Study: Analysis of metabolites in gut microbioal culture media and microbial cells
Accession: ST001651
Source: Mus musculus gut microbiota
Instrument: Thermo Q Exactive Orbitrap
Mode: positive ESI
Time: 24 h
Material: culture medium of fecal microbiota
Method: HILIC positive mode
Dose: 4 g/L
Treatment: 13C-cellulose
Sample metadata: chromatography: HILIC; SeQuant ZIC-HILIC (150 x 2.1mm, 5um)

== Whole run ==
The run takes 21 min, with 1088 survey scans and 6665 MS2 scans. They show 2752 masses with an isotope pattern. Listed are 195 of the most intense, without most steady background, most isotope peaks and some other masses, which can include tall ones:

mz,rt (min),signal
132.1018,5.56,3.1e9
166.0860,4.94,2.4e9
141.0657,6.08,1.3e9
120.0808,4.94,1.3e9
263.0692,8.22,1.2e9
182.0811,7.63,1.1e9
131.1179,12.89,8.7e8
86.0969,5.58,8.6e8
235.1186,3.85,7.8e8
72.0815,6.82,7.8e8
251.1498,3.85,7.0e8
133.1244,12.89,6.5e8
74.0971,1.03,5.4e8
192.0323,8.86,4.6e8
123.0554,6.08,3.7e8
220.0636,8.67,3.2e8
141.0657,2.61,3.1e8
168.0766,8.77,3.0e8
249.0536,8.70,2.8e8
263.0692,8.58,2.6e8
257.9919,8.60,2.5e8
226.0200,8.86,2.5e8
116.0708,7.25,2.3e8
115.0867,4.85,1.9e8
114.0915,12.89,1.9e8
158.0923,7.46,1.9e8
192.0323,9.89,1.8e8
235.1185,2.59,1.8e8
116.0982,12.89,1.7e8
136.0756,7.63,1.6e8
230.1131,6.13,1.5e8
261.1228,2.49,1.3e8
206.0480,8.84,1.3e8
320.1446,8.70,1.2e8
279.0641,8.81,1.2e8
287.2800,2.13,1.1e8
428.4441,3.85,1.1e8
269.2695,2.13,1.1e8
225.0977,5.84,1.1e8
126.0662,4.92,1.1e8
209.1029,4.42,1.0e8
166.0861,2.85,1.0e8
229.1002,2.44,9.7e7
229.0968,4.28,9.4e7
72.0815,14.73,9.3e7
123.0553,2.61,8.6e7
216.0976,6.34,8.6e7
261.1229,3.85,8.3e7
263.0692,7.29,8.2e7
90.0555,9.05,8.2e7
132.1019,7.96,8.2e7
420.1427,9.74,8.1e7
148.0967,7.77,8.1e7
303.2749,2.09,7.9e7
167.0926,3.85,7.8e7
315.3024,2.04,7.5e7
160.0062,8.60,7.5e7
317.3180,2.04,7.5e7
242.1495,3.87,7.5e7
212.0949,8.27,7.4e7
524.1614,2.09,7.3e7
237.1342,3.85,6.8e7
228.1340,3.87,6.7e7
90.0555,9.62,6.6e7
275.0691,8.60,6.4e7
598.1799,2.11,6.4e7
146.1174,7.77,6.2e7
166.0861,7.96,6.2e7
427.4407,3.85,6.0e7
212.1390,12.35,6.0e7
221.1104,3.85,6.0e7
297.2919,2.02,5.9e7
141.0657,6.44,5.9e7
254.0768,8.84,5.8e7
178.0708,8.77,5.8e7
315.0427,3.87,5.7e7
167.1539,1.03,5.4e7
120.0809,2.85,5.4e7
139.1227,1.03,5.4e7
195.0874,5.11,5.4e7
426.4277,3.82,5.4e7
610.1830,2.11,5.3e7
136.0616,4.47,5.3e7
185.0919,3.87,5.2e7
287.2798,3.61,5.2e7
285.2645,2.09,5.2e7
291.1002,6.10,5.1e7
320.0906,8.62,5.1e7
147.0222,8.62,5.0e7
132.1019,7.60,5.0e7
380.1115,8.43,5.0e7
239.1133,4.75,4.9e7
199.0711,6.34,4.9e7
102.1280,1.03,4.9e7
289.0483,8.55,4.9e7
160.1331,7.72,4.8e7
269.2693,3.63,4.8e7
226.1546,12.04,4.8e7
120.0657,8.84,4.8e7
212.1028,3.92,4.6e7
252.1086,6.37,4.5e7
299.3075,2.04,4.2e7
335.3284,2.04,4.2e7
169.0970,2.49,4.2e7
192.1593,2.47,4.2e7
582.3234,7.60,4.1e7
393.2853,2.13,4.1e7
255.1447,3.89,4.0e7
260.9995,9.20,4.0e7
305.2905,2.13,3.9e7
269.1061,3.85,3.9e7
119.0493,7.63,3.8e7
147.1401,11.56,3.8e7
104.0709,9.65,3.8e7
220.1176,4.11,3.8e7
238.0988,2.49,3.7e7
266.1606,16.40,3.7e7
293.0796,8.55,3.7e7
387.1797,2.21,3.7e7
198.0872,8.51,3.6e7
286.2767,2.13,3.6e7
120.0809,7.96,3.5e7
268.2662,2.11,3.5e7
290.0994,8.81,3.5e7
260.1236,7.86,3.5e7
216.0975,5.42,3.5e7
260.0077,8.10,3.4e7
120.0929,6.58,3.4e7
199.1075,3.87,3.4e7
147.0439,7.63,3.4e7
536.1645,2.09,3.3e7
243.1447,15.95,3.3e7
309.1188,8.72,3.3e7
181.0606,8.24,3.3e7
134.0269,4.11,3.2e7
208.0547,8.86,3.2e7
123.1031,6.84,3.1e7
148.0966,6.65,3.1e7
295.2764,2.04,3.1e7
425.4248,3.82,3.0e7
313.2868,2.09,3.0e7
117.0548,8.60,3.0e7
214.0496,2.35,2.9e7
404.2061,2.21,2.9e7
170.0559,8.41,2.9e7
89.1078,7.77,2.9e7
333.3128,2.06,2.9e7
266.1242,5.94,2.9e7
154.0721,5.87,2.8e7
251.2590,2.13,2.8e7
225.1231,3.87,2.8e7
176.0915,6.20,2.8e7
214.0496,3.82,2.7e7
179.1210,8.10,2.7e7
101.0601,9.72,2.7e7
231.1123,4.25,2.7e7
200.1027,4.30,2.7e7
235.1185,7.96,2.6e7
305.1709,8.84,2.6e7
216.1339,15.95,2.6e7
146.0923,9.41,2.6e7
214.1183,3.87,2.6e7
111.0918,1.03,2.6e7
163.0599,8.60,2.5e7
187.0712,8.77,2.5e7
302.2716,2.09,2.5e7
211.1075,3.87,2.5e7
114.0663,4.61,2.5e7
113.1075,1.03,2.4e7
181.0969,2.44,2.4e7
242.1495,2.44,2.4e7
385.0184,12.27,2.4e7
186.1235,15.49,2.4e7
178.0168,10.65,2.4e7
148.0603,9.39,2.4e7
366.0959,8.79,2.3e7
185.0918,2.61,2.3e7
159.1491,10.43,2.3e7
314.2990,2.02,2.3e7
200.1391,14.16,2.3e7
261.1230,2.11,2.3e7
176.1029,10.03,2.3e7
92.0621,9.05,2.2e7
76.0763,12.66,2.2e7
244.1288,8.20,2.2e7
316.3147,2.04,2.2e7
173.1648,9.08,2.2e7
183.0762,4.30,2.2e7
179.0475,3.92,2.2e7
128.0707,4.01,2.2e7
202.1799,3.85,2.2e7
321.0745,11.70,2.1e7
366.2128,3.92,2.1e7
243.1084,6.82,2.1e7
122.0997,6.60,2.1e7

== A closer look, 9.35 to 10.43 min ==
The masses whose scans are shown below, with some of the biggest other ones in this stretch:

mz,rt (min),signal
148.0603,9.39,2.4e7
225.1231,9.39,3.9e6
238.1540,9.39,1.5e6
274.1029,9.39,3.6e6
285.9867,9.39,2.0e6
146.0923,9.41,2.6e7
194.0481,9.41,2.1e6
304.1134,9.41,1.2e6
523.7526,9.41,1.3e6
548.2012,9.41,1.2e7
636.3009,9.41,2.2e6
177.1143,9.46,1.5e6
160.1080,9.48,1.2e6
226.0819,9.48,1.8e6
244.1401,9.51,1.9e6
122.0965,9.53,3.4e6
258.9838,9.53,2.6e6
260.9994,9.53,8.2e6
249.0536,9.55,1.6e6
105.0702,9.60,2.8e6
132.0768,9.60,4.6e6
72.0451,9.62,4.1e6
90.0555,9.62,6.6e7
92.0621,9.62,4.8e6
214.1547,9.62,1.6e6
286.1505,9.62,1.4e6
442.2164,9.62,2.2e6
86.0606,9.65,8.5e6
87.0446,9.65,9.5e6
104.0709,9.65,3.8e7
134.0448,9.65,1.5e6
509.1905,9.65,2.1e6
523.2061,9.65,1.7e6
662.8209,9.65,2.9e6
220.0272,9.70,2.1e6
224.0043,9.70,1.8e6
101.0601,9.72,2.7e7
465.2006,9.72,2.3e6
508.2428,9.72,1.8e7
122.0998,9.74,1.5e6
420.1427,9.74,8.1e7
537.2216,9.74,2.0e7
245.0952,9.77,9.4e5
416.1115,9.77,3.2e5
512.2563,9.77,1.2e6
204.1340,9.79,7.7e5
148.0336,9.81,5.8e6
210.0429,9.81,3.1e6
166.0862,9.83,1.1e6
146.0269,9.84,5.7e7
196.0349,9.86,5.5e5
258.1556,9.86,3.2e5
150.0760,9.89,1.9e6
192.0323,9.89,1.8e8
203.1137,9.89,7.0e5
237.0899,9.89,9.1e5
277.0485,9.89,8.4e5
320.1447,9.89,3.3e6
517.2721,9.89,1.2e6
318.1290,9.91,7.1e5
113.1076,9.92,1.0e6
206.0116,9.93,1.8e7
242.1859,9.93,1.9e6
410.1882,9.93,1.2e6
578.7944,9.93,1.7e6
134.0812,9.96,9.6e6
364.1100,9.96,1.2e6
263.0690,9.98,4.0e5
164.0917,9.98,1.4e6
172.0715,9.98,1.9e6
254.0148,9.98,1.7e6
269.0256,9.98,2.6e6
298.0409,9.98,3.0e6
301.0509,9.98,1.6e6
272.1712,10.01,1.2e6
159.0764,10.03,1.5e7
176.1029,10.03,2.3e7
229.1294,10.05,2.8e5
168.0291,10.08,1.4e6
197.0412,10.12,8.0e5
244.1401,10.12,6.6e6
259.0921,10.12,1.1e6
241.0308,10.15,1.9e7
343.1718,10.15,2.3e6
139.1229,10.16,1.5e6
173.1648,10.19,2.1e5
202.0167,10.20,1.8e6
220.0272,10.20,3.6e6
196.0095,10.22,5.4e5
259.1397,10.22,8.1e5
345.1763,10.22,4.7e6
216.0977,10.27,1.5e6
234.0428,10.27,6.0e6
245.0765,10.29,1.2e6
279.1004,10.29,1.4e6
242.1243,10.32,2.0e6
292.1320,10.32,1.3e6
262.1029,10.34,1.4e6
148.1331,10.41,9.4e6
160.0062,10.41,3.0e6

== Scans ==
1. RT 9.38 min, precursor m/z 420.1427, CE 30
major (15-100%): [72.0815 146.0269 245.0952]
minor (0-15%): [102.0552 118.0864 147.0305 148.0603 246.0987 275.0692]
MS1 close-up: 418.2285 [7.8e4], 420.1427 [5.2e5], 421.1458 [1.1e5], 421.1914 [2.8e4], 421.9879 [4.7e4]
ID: Ion C16H26N3O8S+, likely [M+H]+ of C16H25N3O8S; structure open. (p = 0.92). Class: Carboxylic acids and derivatives.
Peaks:
  m/z 72.0815 C4H10N+
  m/z 102.0552 C4H8NO2+
  m/z 118.0864 C5H12NO2+
  m/z 146.0269 C5H8NO2S+
  m/z 148.0603 C5H10NO4+
  m/z 245.0952 C10H17N2O3S+
  m/z 275.0692 C10H15N2O5S+

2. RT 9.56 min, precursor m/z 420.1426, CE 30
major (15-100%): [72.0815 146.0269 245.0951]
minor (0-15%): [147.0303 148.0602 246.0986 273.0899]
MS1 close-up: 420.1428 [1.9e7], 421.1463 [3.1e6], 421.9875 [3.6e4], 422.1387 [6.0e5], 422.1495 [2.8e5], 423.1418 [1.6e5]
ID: Ion C16H26N3O8S+, likely [M+H]+ of C16H25N3O8S; structure open. (p = 0.94). Class: Carboxylic acids and derivatives.
Peaks:
  m/z 72.0815 C4H10N+
  m/z 146.0269 C5H8NO2S+
  m/z 148.0602 C5H10NO4+
  m/z 245.0951 C10H17N2O3S+
  m/z 273.0899 C11H17N2O4S+

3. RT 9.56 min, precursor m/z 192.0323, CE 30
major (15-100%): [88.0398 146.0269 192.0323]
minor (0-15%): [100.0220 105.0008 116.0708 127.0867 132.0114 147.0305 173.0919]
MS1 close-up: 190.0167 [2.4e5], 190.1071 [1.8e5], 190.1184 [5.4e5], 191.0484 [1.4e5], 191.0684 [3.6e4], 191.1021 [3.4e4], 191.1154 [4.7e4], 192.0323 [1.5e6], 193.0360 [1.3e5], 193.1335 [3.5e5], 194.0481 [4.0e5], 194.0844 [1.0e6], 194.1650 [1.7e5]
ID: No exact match. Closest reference: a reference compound, CC(NC(CS)C(=O)O)C(=O)O ([M+H]+ 194.0482), shifted by -2.0157 (-H2). So [M+H]+ of C6H9NO4S. The scaffold is a hypothesis.
Peaks:
  m/z 88.0398 C3H6NO2+
  m/z 100.0220 C4H6NS+ (C2H4O4 lost)
  m/z 105.0008 C3H5O2S+ (C3H5NO2 lost)
  m/z 146.0269 C5H8NO2S+ (CH2O2 lost)
  m/z 192.0323 C6H10NO4S+ precursor

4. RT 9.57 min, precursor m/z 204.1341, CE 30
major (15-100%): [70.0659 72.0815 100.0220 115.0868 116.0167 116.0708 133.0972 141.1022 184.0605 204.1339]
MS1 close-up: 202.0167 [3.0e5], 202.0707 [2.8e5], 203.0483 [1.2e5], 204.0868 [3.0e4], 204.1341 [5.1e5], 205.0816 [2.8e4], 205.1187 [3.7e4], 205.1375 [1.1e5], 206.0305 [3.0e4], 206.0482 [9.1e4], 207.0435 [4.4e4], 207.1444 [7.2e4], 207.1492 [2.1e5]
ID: Ion C8H18N3O3+, likely [M+H]+ of C8H17N3O3; structure open. (p = 0.95).
Peaks:
  m/z 70.0659 C4H8N+
  m/z 72.0815 C4H10N+
  m/z 115.0868 C5H11N2O+ (C3H7NO2 lost)
  m/z 116.0708 C5H10NO2+ (C3H8N2O lost)
  m/z 133.0972 C5H13N2O2+ (C3H5NO lost)
  m/z 141.1022 C7H13N2O+ (CH5NO2 lost)
  m/z 204.1339 C8H18N3O3+ precursor
Structure candidates for C8H17N3O3 [M+H]+, most likely first:
  2-amino-5-[[(2S)-2-aminopropanoyl]amino]pentanoic acid, CC(N)C(=O)NCCCC(N)C(=O)O, p=10%
  5-amino-2-[[(2S)-2-aminopropanoyl]amino]pentanoic acid, CC(N)C(=O)NC(CCCN)C(=O)O, p=3%
  something else, p=87%

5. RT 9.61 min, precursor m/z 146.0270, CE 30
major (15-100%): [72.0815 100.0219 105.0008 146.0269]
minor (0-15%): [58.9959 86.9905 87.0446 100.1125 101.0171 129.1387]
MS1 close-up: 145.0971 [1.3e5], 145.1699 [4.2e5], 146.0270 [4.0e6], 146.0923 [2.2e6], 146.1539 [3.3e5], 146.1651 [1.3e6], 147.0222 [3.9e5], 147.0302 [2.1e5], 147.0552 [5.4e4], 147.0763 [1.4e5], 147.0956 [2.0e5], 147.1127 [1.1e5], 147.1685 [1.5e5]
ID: The ion is C5H8NO2S+. (p = 1.00).
Peaks:
  m/z 58.9959 C2H3S+ (C3H5NO2 lost)
  m/z 86.9905 C3H3OS+ (C2H5NO lost)
  m/z 87.0446 C4H7O2+ (CHNS lost)
  m/z 100.0219 C4H6NS+ (CH2O2 lost)
  m/z 105.0008 C3H5O2S+ (C2H3N lost)
  m/z 146.0269 C5H8NO2S+ precursor
Structure candidates, most likely first:
  2-methylidene-1,3-thiazolidine-4-carboxylic acid, C=C1NC(C(=O)O)CS1 as [M+H]+, p=16%
  N-acetyl-l-cysteine, CC(=O)NC(CS)C(=O)O as [M+H-H2O]+, p=5%
  3,4-dihydro-2H-1,4-thiazine-3-carboxylic acid, O=C(O)C1CSC=CN1 as [M+H]+ (in silico), p=3%
  something else, p=76%

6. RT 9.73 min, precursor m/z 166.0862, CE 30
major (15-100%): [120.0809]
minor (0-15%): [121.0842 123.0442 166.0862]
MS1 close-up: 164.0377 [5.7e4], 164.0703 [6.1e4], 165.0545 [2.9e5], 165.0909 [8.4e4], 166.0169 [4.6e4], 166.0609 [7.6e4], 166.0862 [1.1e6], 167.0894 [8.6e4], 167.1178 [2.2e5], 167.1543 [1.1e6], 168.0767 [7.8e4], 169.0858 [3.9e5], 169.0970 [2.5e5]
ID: Level 2: Phenylalanine | C9H11NO2 | [M+H]+ | NC(Cc1ccccc1)C(=O)O Stereochemistry is not determined.
Peaks:
  m/z 120.0809 C8H10N+ (CH2O2 lost)
  m/z 166.0862 C9H12NO2+ precursor

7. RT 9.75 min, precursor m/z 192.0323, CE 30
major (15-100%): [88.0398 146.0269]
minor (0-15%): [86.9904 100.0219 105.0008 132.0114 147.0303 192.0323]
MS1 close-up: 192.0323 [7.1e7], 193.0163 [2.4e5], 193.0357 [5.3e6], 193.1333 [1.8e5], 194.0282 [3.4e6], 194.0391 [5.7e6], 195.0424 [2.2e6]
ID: The ion is C6H10NO4S+. (p = 1.00). Class: Carboxylic acids and derivatives.
Peaks:
  m/z 86.9904 C3H3OS+
  m/z 88.0398 C3H6NO2+
  m/z 100.0219 C4H6NS+ (C2H4O4 lost)
  m/z 105.0008 C3H5O2S+ (C3H5NO2 lost)
  m/z 132.0114 C4H6NO2S+ (C2H4O2 lost)
  m/z 146.0269 C5H8NO2S+ (CH2O2 lost)
  m/z 192.0323 C6H10NO4S+ precursor

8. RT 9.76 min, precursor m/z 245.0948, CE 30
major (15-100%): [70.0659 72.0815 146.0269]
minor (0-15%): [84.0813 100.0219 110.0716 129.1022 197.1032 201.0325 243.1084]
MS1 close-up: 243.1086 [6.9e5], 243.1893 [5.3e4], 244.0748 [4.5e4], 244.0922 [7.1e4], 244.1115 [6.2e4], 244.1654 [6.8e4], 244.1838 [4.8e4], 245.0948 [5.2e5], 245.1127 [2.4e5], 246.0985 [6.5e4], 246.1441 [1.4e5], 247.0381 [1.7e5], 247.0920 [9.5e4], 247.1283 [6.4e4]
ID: Candidate ion formulas, none certain: C10H17N2O3S+ 0.58. The first would be C10H16N2O3S as [M+H]+. Assuming C10H17N2O3S+: assigned ions: 201.0325 C7H9N2O3S+, 146.0269 C5H8NO2S+, 129.1022 C6H13N2O+, 100.0219 C4H6NS+, 84.0813 C5H10N+, 72.0815 C4H10N+, 70.0659 C4H8N+.

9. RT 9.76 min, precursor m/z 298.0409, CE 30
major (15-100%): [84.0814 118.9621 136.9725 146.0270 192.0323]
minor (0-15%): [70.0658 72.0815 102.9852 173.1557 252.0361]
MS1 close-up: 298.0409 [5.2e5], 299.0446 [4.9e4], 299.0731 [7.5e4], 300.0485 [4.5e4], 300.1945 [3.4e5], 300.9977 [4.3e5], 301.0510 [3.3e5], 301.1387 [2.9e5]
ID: Ion C9H16NO6S2+, likely [M+H]+ of C9H15NO6S2; structure open. (p = 0.98). Class: Carboxylic acids and derivatives.
Peaks:
  m/z 70.0658 C4H8N+
  m/z 72.0815 C4H10N+
  m/z 84.0814 C5H10N+
  m/z 102.9852 C3H3O2S+
  m/z 118.9621 C3H3OS2+
  m/z 136.9725 C3H5O2S2+
  m/z 146.0270 C5H8NO2S+
  m/z 192.0323 C6H10NO4S+
  m/z 252.0361 C8H14NO4S2+ (CH2O2 lost)
Structure candidates for C9H15NO6S2 [M+H]+, most likely first:
  CC(NC(CSSCCC(=O)O)C(=O)O)C(=O)O (in silico), p=21%
  something else, p=79%

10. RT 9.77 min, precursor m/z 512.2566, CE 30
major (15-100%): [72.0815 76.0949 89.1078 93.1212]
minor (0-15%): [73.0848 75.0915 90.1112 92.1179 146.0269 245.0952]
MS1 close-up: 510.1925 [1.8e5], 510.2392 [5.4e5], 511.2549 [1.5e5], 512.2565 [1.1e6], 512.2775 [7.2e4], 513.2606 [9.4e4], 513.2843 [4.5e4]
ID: Fragments with one fitting formula: 89.1078 C4H13N2+, 75.0915 C3H11N2+, 72.0815 C4H10N+.

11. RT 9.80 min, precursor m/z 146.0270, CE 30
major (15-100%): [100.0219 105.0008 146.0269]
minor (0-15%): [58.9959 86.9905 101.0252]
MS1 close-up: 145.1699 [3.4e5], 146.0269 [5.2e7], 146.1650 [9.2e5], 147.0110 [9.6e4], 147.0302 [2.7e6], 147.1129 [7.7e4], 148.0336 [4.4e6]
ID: The ion is C5H8NO2S+. May be an in-source fragment. (p = 1.00).
Peaks:
  m/z 58.9959 C2H3S+ (C3H5NO2 lost)
  m/z 86.9905 C3H3OS+ (C2H5NO lost)
  m/z 100.0219 C4H6NS+ (CH2O2 lost)
  m/z 105.0008 C3H5O2S+ (C2H3N lost)
  m/z 146.0269 C5H8NO2S+ precursor

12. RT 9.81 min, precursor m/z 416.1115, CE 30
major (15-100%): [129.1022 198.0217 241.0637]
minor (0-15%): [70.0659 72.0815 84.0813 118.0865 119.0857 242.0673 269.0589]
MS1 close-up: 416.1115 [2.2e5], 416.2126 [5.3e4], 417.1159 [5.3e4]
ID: Candidate ion formulas, none certain: C16H22N3O8S+ 0.65. The first would be C16H21N3O8S as [M+H]+. Assuming C16H22N3O8S+: peaks explained: 269.0589 C11H13N2O4S+, 241.0637 C10H13N2O3S+, 198.0217 C8H8NO3S+, 129.1022 C6H13N2O+, 119.0857 C9H11+, 118.0865 C5H12NO2+, 84.0813 C5H10N+, 72.0815 C4H10N+, 70.0659 C4H8N+.

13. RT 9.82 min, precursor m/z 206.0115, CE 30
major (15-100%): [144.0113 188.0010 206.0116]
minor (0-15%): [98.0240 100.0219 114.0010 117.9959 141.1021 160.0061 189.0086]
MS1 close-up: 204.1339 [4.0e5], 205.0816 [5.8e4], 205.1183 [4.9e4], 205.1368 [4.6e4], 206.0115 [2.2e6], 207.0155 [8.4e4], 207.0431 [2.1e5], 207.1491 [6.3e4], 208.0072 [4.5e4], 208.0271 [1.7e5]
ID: Ion C6H8NO5S+, likely [M+H]+ of C6H7NO5S; structure open. (p = 0.84). Class: Carboxylic acids and derivatives.
Peaks:
  m/z 98.0240 C4H4NO2+
  m/z 100.0219 C4H6NS+
  m/z 114.0010 C4H4NOS+ (C2H4O4 lost)
  m/z 117.9959 C3H4NO2S+ (C3H4O3 lost)
  m/z 144.0113 C5H6NO2S+ (CH2O3 lost)
  m/z 160.0061 C5H6NO3S+ (CH2O2 lost)
  m/z 188.0010 C6H6NO4S+ (H2O lost)
  m/z 206.0116 C6H8NO5S+ precursor
Structure candidates for C6H7NO5S [M+H]+, most likely first:
  O=C(O)C1=NC(C(=O)O)CS(=O)C1 (in silico), p=20%
  something else, p=80%

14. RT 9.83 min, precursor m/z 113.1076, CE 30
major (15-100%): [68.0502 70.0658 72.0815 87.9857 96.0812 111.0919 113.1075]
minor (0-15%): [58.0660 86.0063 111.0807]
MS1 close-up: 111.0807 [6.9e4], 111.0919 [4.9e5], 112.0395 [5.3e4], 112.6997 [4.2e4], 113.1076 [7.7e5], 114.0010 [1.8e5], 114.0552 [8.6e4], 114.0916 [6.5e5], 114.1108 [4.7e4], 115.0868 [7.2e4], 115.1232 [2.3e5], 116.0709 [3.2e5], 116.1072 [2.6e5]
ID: The ion is C6H13N2+. (p = 0.98).
Peaks:
  m/z 58.0660 C3H8N+ (C3H5N lost)
  m/z 68.0502 C4H6N+ (C2H7N lost)
  m/z 70.0658 C4H8N+ (C2H5N lost)
  m/z 72.0815 C4H10N+ (C2H3N lost)
  m/z 96.0812 C6H10N+ (NH3 lost)
  m/z 113.1075 C6H13N2+ precursor

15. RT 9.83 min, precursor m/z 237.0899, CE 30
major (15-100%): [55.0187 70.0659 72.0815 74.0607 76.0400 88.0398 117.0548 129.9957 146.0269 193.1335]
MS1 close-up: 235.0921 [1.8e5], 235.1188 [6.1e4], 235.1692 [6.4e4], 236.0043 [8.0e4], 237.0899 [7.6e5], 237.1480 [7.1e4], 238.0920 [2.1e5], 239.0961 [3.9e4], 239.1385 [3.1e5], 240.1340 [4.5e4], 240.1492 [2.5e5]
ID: Losses from the precursor: C3H9NO2 to 146.0269. Fragments with one fitting formula: 117.0548 C5H9O3+, 88.0398 C3H6NO2+, 76.0400 C2H6NO2+, 74.0607 C3H8NO+, 72.0815 C4H10N+.

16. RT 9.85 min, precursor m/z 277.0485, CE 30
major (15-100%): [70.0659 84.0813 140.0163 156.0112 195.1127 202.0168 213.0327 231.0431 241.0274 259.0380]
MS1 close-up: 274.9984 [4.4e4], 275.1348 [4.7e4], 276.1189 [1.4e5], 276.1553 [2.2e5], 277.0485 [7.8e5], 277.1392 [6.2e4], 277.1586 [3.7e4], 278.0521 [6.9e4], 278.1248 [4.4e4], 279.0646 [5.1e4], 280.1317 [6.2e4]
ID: Best ion formula, uncertain: C9H13N2O6S+. (p = 0.80).
Peaks:
  m/z 70.0659 C4H8N+
  m/z 84.0813 C5H10N+
  m/z 140.0163 C6H6NOS+
  m/z 156.0112 C6H6NO2S+
  m/z 202.0168 C7H8NO4S+ (C2H5NO2 lost)
  m/z 213.0327 C8H9N2O3S+ (CH2O2 + H2O lost)
  m/z 231.0431 C8H11N2O4S+ (CH2O2 lost)
  m/z 241.0274 C9H9N2O4S+ (2 H2O lost)
  m/z 259.0380 C9H11N2O5S+ (H2O lost)

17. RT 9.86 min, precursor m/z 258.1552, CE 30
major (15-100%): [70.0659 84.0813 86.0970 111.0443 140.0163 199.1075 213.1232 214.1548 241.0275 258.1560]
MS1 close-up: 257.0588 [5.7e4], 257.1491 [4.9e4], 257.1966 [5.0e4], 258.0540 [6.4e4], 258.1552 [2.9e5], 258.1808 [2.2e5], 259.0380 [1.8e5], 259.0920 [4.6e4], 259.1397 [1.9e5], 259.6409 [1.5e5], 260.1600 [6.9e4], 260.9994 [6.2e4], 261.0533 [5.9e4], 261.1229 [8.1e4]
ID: Best ion formula, uncertain: C10H20N5O3+. This spectrum alone may not be enough to confirm it. (p = 0.60).
Peaks:
  m/z 70.0659 C4H8N+
  m/z 84.0813 C5H10N+
  m/z 86.0970 C5H12N+
  m/z 111.0443 C6H7O2+
  m/z 199.1075 C9H15N2O3+ (CH5N3 lost)
  m/z 258.1560 C10H20N5O3+ precursor

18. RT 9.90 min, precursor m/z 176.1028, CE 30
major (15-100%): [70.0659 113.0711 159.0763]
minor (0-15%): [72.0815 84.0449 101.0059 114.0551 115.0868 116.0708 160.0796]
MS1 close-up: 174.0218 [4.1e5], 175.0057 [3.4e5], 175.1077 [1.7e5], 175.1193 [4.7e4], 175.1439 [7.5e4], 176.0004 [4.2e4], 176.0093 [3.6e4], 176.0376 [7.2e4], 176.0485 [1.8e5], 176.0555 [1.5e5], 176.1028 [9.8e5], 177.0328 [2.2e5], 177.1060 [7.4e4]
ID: C6H13N3O3, [M+H]+: Citrulline or an isomer (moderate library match). NC(=O)NCCCC(N)C(=O)O.
Peaks:
  m/z 70.0659 C4H8N+
  m/z 113.0711 C5H9N2O+ (CH5NO2 lost)
  m/z 114.0551 C5H8NO2+ (CH6N2O lost)
  m/z 115.0868 C5H11N2O+ (CH3NO2 lost)
  m/z 116.0708 C5H10NO2+ (CH4N2O lost)
  m/z 159.0763 C6H11N2O3+ (NH3 lost)

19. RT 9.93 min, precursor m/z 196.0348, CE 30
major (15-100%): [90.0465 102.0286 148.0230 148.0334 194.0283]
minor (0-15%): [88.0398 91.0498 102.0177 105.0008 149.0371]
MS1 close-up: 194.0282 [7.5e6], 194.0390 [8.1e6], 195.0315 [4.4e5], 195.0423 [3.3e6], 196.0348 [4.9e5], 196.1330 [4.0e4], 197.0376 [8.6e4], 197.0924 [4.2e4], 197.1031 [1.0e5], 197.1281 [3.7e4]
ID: Fragments with one fitting formula: 88.0398 C3H6NO2+.

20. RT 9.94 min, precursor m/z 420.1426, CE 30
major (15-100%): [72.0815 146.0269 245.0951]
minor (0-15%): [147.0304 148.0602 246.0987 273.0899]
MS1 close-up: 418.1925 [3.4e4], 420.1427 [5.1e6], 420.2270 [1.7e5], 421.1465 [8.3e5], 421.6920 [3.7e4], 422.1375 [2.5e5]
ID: Ion C16H26N3O8S+, likely [M+H]+ of C16H25N3O8S; structure open. (p = 0.93). Class: Carboxylic acids and derivatives.
Peaks:
  m/z 72.0815 C4H10N+
  m/z 146.0269 C5H8NO2S+
  m/z 148.0602 C5H10NO4+
  m/z 245.0951 C10H17N2O3S+
  m/z 273.0899 C11H17N2O4S+

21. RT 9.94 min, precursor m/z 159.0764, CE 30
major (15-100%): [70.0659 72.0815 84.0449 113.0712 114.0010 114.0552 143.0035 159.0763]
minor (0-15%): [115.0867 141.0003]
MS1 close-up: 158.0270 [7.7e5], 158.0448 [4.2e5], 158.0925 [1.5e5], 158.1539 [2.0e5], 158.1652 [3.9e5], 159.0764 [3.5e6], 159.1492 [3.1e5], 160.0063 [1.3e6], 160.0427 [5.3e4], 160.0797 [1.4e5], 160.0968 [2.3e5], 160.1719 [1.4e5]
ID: Elutes with scan 18, and the two masses fit one molecule, C6H13N3O3, as [M+H]+ there and [M+H-NH3]+ here. The ion is then C6H11N2O3+.
Peaks:
  m/z 70.0659 C4H8N+ (C2H3NO3 lost)
  m/z 72.0815 C4H10N+ (C2HNO3 lost)
  m/z 84.0449 C4H6NO+ (C2H5NO2 lost)
  m/z 113.0712 C5H9N2O+ (CH2O2 lost)
  m/z 114.0552 C5H8NO2+ (CH3NO lost)
  m/z 115.0867 C5H11N2O+ (CO2 lost)
  m/z 159.0763 C6H11N2O3+ precursor

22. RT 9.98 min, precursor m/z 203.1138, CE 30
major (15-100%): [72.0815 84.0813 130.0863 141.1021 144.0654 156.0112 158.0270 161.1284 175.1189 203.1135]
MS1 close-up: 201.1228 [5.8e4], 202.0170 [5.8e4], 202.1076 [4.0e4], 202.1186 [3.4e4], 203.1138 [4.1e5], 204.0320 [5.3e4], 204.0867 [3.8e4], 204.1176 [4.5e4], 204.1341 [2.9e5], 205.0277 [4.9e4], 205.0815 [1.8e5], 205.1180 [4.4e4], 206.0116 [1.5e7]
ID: Best ion formula, uncertain: C7H15N4O3+.

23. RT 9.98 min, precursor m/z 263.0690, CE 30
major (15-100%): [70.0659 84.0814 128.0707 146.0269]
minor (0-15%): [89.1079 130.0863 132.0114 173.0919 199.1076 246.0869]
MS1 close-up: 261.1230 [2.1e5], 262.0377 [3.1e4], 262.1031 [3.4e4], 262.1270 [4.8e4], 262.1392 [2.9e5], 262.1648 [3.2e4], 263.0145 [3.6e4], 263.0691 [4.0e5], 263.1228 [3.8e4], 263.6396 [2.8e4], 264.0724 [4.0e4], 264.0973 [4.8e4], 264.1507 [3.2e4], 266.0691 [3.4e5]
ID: Ion C9H15N2O5S+, likely [M+H]+ of C9H14N2O5S; structure open. (p = 0.80).
Peaks:
  m/z 70.0659 C4H8N+
  m/z 84.0814 C5H10N+
  m/z 128.0707 C6H10NO2+
  m/z 130.0863 C6H12NO2+
  m/z 132.0114 C4H6NO2S+
  m/z 146.0269 C5H8NO2S+
  m/z 173.0919 C7H13N2O3+ (C2H2O2S lost)
  m/z 199.1076 C9H15N2O3+ (O2S lost)

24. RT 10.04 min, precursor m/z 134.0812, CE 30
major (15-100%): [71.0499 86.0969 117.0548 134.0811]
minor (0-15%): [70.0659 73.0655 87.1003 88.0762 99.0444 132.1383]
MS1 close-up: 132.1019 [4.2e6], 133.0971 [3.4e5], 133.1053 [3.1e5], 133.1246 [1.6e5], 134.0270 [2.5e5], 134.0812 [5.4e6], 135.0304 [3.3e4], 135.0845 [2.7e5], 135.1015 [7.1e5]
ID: Ion C5H12NO3+, likely [M+H]+ of C5H11NO3; structure open. (p = 0.90).
Peaks:
  m/z 70.0659 C4H8N+ (CH2O2 + H2O lost)
  m/z 71.0499 C4H7O+ (CH5NO2 lost)
  m/z 73.0655 C4H9O+ (CH3NO2 lost)
  m/z 88.0762 C4H10NO+ (CH2O2 lost)
  m/z 99.0444 C5H7O2+ (H2O + NH3 lost)
  m/z 117.0548 C5H9O3+ (NH3 lost)
  m/z 134.0811 C5H12NO3+ precursor

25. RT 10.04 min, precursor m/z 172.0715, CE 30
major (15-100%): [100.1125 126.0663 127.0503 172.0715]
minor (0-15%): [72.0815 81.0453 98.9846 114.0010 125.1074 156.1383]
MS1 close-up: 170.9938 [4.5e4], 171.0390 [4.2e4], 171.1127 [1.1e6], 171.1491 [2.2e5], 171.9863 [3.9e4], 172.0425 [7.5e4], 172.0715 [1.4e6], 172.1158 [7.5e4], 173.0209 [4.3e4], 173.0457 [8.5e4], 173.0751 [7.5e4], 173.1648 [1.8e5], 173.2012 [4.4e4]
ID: The ion is C6H10N3O3+.

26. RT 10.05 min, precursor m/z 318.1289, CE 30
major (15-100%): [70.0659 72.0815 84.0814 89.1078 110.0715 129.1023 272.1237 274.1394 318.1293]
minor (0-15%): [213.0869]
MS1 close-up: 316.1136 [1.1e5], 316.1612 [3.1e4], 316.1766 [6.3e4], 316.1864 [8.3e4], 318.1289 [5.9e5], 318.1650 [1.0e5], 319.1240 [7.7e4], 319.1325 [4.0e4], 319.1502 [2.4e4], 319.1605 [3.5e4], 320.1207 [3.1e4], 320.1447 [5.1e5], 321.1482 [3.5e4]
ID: Formula C12H19N3O7 ([M+H]+), rings plus double bonds: 5. No structure assigned.
Peaks:
  m/z 70.0659 C4H8N+
  m/z 72.0815 C4H10N+
  m/z 84.0814 C5H10N+
  m/z 89.1078 C4H13N2+
  m/z 110.0715 C5H8N3+
  m/z 129.1023 C6H13N2O+
  m/z 213.0869 C9H13N2O4+
  m/z 272.1237 C11H18N3O5+ (CH2O2 lost)
  m/z 274.1394 C11H20N3O5+ (CO2 lost)
  m/z 318.1293 C12H20N3O7+ precursor

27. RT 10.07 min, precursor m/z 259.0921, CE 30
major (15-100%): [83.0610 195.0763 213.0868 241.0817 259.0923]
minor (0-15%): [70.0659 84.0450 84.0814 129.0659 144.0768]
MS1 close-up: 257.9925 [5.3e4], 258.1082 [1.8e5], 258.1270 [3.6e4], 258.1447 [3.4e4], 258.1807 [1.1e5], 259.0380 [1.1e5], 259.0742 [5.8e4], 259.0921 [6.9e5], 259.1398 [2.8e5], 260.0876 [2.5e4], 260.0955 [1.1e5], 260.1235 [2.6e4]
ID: Best ion formula, uncertain: C10H15N2O6+. (p = 0.79).
Peaks:
  m/z 70.0659 C4H8N+
  m/z 83.0610 C4H7N2+
  m/z 84.0450 C4H6NO+
  m/z 84.0814 C5H10N+
  m/z 129.0659 C5H9N2O2+
  m/z 195.0763 C9H11N2O3+ (CH2O2 + H2O lost)
  m/z 213.0868 C9H13N2O4+ (CH2O2 lost)
  m/z 241.0817 C10H13N2O5+ (H2O lost)
  m/z 259.0923 C10H15N2O6+ precursor
Structure candidates, most likely first:
  O=C(O)CCC1N=C(O)C(CCC(=O)O)N=C1O as [M+H]+, p=14%
  .gamma.-Glutamyl-L-glutamic Acid, NC(CCC(=O)NC(CCC(=O)O)C(=O)O)C(=O)O as [M+H-H2O]+, p=4%
  something else, p=82%

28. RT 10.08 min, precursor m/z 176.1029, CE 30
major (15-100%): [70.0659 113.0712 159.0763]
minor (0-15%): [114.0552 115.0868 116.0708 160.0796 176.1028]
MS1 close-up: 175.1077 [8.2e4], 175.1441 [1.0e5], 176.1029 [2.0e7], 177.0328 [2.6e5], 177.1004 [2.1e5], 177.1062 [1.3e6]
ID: Citrulline, C6H13N3O3, [M+H]+, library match (level 2). SMILES O=C(O)C(N)CCCNC(N)=O.
Peaks:
  m/z 70.0659 C4H8N+
  m/z 113.0712 C5H9N2O+ (CH5NO2 lost)
  m/z 114.0552 C5H8NO2+ (CH6N2O lost)
  m/z 115.0868 C5H11N2O+ (CH3NO2 lost)
  m/z 116.0708 C5H10NO2+ (*CCCC(N)C(=O)O)
  m/z 159.0763 C6H11N2O3+ (NH3 lost)
  m/z 176.1028 C6H14N3O3+ precursor

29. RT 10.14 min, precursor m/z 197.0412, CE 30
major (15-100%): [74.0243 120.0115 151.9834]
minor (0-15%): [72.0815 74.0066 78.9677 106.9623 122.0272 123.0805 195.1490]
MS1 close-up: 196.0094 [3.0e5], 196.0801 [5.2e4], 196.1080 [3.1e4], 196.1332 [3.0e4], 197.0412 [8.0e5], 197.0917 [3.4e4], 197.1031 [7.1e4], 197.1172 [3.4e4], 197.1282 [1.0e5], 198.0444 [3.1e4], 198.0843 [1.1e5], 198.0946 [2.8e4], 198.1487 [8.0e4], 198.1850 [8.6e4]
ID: Ion C5H13N2O2S2+, likely [M+H]+ of C5H12N2O2S2; structure open. (p = 0.96). Class: Carboxylic acids and derivatives.
Peaks:
  m/z 72.0815 C4H10N+
  m/z 74.0066 C2H4NS+
  m/z 74.0243 C2H4NO2+
  m/z 78.9677 CH3S2+
  m/z 106.9623 C2H3OS2+ (C3H10N2O lost)
  m/z 120.0115 C3H6NO2S+ (C2H7NS lost)
  m/z 122.0272 C3H8NO2S+ (C2H5NS lost)
  m/z 151.9834 C3H6NO2S2+ (C2H7N lost)
Structure candidates for C5H12N2O2S2 [M+H]+, most likely first:
  2-amino-3-(2-aminoethyldisulfanyl)propanoic acid, NCCSSCC(N)C(=O)O, p=49%
  something else, p=51%

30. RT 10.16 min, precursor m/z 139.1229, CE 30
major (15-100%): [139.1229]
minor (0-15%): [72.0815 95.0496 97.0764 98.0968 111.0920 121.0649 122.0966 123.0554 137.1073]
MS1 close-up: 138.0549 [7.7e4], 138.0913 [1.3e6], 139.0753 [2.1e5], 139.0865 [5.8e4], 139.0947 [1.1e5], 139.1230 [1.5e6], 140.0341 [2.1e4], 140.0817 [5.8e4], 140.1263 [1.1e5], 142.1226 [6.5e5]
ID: Best ion formula, uncertain: C8H15N2+. (p = 0.77).
Peaks:
  m/z 72.0815 C4H10N+ (C4H5N lost)
  m/z 97.0764 C5H9N2+ (C3H6 lost)
  m/z 98.0968 C6H12N+ (C2H3N lost)
  m/z 111.0920 C6H11N2+ (C2H4 lost)
  m/z 122.0966 C8H12N+ (NH3 lost)
  m/z 139.1229 C8H15N2+ precursor

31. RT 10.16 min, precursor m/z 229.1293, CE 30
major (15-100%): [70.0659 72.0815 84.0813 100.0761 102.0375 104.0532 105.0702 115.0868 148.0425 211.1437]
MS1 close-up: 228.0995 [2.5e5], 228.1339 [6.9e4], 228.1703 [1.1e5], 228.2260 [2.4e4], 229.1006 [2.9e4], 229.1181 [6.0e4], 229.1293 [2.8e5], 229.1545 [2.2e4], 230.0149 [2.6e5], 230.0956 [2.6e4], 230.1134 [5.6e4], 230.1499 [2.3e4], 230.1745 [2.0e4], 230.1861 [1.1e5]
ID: Best ion formula, uncertain: C9H17N4O3+. (p = 0.83).
Peaks:
  m/z 70.0659 C4H8N+
  m/z 72.0815 C4H10N+
  m/z 84.0813 C5H10N+
  m/z 100.0761 C5H10NO+
  m/z 115.0868 C5H11N2O+

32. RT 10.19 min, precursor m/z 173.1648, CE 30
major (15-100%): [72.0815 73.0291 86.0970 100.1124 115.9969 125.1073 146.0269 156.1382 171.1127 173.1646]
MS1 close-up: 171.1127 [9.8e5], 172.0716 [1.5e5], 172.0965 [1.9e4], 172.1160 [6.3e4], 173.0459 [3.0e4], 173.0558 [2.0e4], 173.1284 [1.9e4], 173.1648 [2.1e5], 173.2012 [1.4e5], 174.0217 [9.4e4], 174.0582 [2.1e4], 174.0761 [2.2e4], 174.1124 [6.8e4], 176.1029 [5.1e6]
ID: Best ion formula, uncertain: C9H21N2O+.

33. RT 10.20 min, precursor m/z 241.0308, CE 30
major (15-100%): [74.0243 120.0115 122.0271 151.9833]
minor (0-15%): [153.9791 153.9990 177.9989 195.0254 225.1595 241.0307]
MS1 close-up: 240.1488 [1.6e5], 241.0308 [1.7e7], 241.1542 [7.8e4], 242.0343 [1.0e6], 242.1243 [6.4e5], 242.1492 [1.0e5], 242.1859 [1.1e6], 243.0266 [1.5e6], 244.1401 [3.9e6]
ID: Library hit: Cystine; C6H12N2O4S2; [M+H]+; C(=O)(O)C(N)CSSCC(N)C(=O)O. No standard was run, so an isomer is possible.
Peaks:
  m/z 74.0243 C2H4NO2+
  m/z 120.0115 C3H6NO2S+
  m/z 122.0271 C3H8NO2S+
  m/z 151.9833 C3H6NO2S2+ (C3H7NO2 lost)
  m/z 153.9990 C3H8NO2S2+ (C3H5NO2 lost)
  m/z 177.9989 C5H8NO2S2+ (CH5NO2 lost)
  m/z 195.0254 C5H11N2O2S2+ (CH2O2 lost)
  m/z 241.0307 C6H13N2O4S2+ precursor

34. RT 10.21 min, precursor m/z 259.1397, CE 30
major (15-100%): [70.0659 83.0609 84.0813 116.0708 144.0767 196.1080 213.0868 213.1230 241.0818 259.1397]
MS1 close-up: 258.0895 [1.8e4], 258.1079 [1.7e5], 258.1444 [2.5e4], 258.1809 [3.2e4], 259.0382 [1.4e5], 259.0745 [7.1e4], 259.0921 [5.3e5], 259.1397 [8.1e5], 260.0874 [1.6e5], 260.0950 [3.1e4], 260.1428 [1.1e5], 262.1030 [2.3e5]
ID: Ion C10H19N4O4+, likely [M+H]+ of C10H18N4O4; structure open. (p = 0.92).
Peaks:
  m/z 70.0659 C4H8N+
  m/z 83.0609 C4H7N2+
  m/z 84.0813 C5H10N+
  m/z 116.0708 C5H10NO2+
  m/z 144.0767 C5H10N3O2+
  m/z 196.1080 C9H14N3O2+ (CH5NO2 lost)
  m/z 213.0868 C9H13N2O4+ (CH6N2 lost)
  m/z 259.1397 C10H19N4O4+ precursor
Structure candidates for C10H18N4O4 [M+H]+, most likely first:
  NC(CCCN=C1NC(=O)C(CCO)N1)C(=O)O, p=19%
  CC1(CO)NC(=NCCCC(N)C(=O)O)NC1=O, p=7%
  something else, p=74%

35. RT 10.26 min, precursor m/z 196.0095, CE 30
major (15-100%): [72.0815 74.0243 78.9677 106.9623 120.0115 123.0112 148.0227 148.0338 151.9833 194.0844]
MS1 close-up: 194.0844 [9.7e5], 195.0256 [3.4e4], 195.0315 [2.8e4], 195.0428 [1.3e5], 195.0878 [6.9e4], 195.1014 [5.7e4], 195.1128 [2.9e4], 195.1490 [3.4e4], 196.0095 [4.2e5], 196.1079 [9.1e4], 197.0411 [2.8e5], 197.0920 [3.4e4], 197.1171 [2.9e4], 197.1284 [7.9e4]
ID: Ion C5H10NO3S2+, likely [M+H]+ of C5H9NO3S2; structure open. (p = 0.82).
Peaks:
  m/z 72.0815 C4H10N+
  m/z 74.0243 C2H4NO2+
  m/z 78.9677 CH3S2+
  m/z 106.9623 C2H3OS2+ (C3H7NO2 lost)
  m/z 120.0115 C3H6NO2S+ (C2H4OS lost)
  m/z 123.0112 C3H7O3S+ (C2H3NS lost)
  m/z 151.9833 C3H6NO2S2+ (C2H4O lost)
Structure candidates for C5H9NO3S2 [M+H]+, most likely first:
  NC(CSSCC=O)C(=O)O (in silico), p=10%
  something else, p=90%

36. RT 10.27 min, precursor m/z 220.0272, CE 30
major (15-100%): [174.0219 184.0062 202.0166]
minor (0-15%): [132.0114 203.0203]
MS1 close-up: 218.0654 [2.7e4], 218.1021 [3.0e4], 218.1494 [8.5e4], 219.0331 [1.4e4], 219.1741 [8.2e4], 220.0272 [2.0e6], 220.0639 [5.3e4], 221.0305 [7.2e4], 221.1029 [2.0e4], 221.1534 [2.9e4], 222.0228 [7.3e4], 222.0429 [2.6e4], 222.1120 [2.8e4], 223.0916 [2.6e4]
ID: Ion C7H10NO5S+, likely [M+H]+ of C7H9NO5S; structure open. (p = 0.71).
Peaks:
  m/z 132.0114 C4H6NO2S+ (C3H4O3 lost)
  m/z 174.0219 C6H8NO3S+ (CH2O2 lost)
  m/z 184.0062 C7H6NO3S+ (2 H2O lost)
  m/z 202.0166 C7H8NO4S+ (H2O lost)
Structure candidates for C7H9NO5S [M+H]+, most likely first:
  O=C(O)CC1SCC(C(=O)O)NC1=O (in silico), p=9%
  O=C(O)C=CC(=O)NC(CS)C(=O)O (in silico), p=4%
  something else, p=87%

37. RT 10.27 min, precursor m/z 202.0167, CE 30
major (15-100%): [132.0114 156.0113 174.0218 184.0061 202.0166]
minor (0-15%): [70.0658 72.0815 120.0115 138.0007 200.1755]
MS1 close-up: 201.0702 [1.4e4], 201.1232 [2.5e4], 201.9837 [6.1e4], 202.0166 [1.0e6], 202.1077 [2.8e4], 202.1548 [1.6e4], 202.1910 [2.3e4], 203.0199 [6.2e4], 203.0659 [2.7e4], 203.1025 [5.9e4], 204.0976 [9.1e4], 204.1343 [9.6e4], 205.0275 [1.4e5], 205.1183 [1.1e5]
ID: Best ion formula, uncertain: C7H8NO4S+. (p = 0.86).
Peaks:
  m/z 70.0658 C4H8N+
  m/z 120.0115 C3H6NO2S+ (C4H2O2 lost)
  m/z 132.0114 C4H6NO2S+ (C3H2O2 lost)
  m/z 138.0007 C6H4NOS+ (CH2O2 + H2O lost)
  m/z 156.0113 C6H6NO2S+ (CH2O2 lost)
  m/z 174.0218 C6H8NO3S+ (CO lost)
  m/z 184.0061 C7H6NO3S+ (H2O lost)
  m/z 202.0166 C7H8NO4S+ precursor

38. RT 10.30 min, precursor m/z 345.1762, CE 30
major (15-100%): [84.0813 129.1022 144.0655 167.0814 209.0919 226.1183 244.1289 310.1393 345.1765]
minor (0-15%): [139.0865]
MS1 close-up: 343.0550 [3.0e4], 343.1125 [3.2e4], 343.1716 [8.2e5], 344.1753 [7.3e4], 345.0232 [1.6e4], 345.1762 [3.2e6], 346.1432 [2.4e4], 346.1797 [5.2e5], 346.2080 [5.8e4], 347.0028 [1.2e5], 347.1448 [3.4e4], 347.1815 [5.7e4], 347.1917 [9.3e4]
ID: The ion is C14H25N4O6+. (p = 0.91).
Peaks:
  m/z 84.0813 C5H10N+
  m/z 129.1022 C6H13N2O+
  m/z 139.0865 C7H11N2O+
  m/z 144.0655 C6H10NO3+
  m/z 167.0814 C8H11N2O2+
  m/z 209.0919 C10H13N2O3+
  m/z 226.1183 C10H16N3O3+
  m/z 244.1289 C10H18N3O4+
  m/z 310.1393 C14H20N3O5+ (H2O + NH3 lost)

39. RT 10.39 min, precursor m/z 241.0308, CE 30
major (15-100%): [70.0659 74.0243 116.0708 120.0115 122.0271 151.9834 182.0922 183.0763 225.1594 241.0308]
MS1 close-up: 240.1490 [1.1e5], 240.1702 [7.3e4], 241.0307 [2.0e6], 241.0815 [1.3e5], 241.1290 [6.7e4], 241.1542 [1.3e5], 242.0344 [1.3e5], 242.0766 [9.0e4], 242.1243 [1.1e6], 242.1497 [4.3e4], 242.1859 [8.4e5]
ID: [M+H]+ of C6H12N2O4S2; probably Cystine, NC(CSSCC(N)C(=O)O)C(=O)O or a near isomer. (p = 0.72).
Peaks:
  m/z 70.0659 C4H8N+
  m/z 74.0243 C2H4NO2+
  m/z 116.0708 C5H10NO2+
  m/z 120.0115 C3H6NO2S+
  m/z 122.0271 C3H8NO2S+
  m/z 151.9834 C3H6NO2S2+ (C3H7NO2 lost)
  m/z 241.0308 C6H13N2O4S2+ precursor
Structure candidates for C6H12N2O4S2 [M+H]+, most likely first:
  Cystine, NC(CSSCC(N)C(=O)O)C(=O)O, p=36%
  something else, p=64%

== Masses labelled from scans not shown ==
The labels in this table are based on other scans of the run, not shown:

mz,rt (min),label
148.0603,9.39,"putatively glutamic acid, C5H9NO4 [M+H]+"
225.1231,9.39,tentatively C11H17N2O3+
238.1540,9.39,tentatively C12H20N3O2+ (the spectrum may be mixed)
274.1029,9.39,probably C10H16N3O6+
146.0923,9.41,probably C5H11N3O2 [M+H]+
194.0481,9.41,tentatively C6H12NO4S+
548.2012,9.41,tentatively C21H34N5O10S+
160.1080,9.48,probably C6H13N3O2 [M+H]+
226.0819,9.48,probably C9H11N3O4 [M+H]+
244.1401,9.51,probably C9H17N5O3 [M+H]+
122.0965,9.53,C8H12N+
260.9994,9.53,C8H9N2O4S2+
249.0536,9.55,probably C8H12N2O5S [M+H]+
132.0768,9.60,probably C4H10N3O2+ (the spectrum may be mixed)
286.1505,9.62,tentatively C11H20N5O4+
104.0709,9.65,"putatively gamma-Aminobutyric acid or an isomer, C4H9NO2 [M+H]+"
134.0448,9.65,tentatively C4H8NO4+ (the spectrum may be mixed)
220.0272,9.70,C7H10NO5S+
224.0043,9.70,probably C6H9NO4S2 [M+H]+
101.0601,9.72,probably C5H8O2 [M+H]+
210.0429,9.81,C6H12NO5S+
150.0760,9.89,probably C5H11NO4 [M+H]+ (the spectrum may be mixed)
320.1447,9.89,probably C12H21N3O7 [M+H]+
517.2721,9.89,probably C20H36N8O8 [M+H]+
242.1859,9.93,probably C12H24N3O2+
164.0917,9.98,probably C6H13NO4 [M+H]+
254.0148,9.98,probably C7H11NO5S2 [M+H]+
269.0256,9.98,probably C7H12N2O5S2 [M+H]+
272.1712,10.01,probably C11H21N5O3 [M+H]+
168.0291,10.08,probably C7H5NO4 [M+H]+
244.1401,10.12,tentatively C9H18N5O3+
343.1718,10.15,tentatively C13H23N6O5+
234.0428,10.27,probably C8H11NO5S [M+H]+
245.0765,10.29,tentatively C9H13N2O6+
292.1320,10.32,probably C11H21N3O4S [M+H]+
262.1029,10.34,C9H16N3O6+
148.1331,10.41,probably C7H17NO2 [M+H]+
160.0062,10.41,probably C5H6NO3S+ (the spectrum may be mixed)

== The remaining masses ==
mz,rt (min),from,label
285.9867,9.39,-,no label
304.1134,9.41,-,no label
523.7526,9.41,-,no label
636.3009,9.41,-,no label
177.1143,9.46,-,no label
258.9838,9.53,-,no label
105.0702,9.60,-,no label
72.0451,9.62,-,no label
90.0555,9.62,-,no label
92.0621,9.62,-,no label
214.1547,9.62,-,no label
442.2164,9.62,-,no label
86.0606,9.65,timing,probably [M+H-H2O]+ of the molecule that gives 104.0709 (putatively gamma-Aminobutyric acid or an isomer)
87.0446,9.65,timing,probably [M+H-NH3]+ of the molecule that gives 104.0709 (putatively gamma-Aminobutyric acid or an isomer)
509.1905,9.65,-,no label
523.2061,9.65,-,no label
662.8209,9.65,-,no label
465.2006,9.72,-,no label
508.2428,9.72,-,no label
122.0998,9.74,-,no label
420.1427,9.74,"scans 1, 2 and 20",probably C16H25N3O8S [M+H]+
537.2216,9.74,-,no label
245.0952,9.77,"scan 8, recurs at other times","no label (perhaps background, or a peak's tail)"
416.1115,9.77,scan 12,no label
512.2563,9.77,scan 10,no label
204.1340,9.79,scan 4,probably C8H17N3O3 [M+H]+
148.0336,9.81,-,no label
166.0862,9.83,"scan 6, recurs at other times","putatively Phenylalanine, C9H11NO2 [M+H]+ (perhaps background, or a peak's tail)"
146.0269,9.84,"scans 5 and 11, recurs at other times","C5H8NO2S+ (perhaps background, or a peak's tail)"
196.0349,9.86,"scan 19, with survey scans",probably an isotope peak of 194.0391
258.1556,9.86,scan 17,tentatively C10H20N5O3+
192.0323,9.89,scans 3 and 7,probably C6H9NO4S [M+H]+
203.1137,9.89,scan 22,tentatively C7H15N4O3+
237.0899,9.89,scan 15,no label
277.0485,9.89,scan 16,tentatively C9H13N2O6S+
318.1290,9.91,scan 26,probably C12H19N3O7 [M+H]+
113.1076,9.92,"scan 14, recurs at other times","C6H13N2+ (perhaps background, or a peak's tail)"
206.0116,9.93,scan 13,probably C6H7NO5S [M+H]+
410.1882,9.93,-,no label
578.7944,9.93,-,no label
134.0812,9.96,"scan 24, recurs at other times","probably C5H11NO3 [M+H]+ (perhaps background, or a peak's tail)"
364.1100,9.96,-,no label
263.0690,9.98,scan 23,probably C9H14N2O5S [M+H]+
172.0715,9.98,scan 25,probably C6H10N3O3+
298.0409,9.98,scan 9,probably C9H15NO6S2 [M+H]+
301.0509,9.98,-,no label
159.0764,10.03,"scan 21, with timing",probably [M+H-NH3]+ of the molecule that gives 176.1029 (putatively Citrulline)
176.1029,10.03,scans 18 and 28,"putatively Citrulline, C6H13N3O3 [M+H]+"
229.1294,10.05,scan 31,tentatively C9H17N4O3+
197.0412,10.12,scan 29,probably C5H12N2O2S2 [M+H]+
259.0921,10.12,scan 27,tentatively C10H15N2O6+
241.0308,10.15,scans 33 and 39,"putatively Cystine, C6H12N2O4S2 [M+H]+"
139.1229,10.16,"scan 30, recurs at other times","tentatively C8H15N2+ (perhaps background, or a peak's tail)"
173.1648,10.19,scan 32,tentatively C9H21N2O+
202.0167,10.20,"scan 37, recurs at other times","tentatively C7H8NO4S+ (perhaps background, or a peak's tail)"
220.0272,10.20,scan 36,probably C7H9NO5S [M+H]+
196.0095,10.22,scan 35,probably C5H9NO3S2 [M+H]+
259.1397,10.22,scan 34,probably C10H18N4O4 [M+H]+
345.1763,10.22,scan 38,C14H25N4O6+
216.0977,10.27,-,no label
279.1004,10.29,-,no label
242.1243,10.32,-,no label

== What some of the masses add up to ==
- At 9.65 min, 3 masses probably come from one molecule, putatively gamma-Aminobutyric acid or an isomer (C4H9NO2): 104.0709 [M+H]+, 86.0606 [M+H-H2O]+ and 87.0446 [M+H-NH3]+.
- At 10.03 min, 2 masses probably come from one molecule, putatively Citrulline (C6H13N3O3): 176.1029 [M+H]+ and 159.0764 [M+H-NH3]+.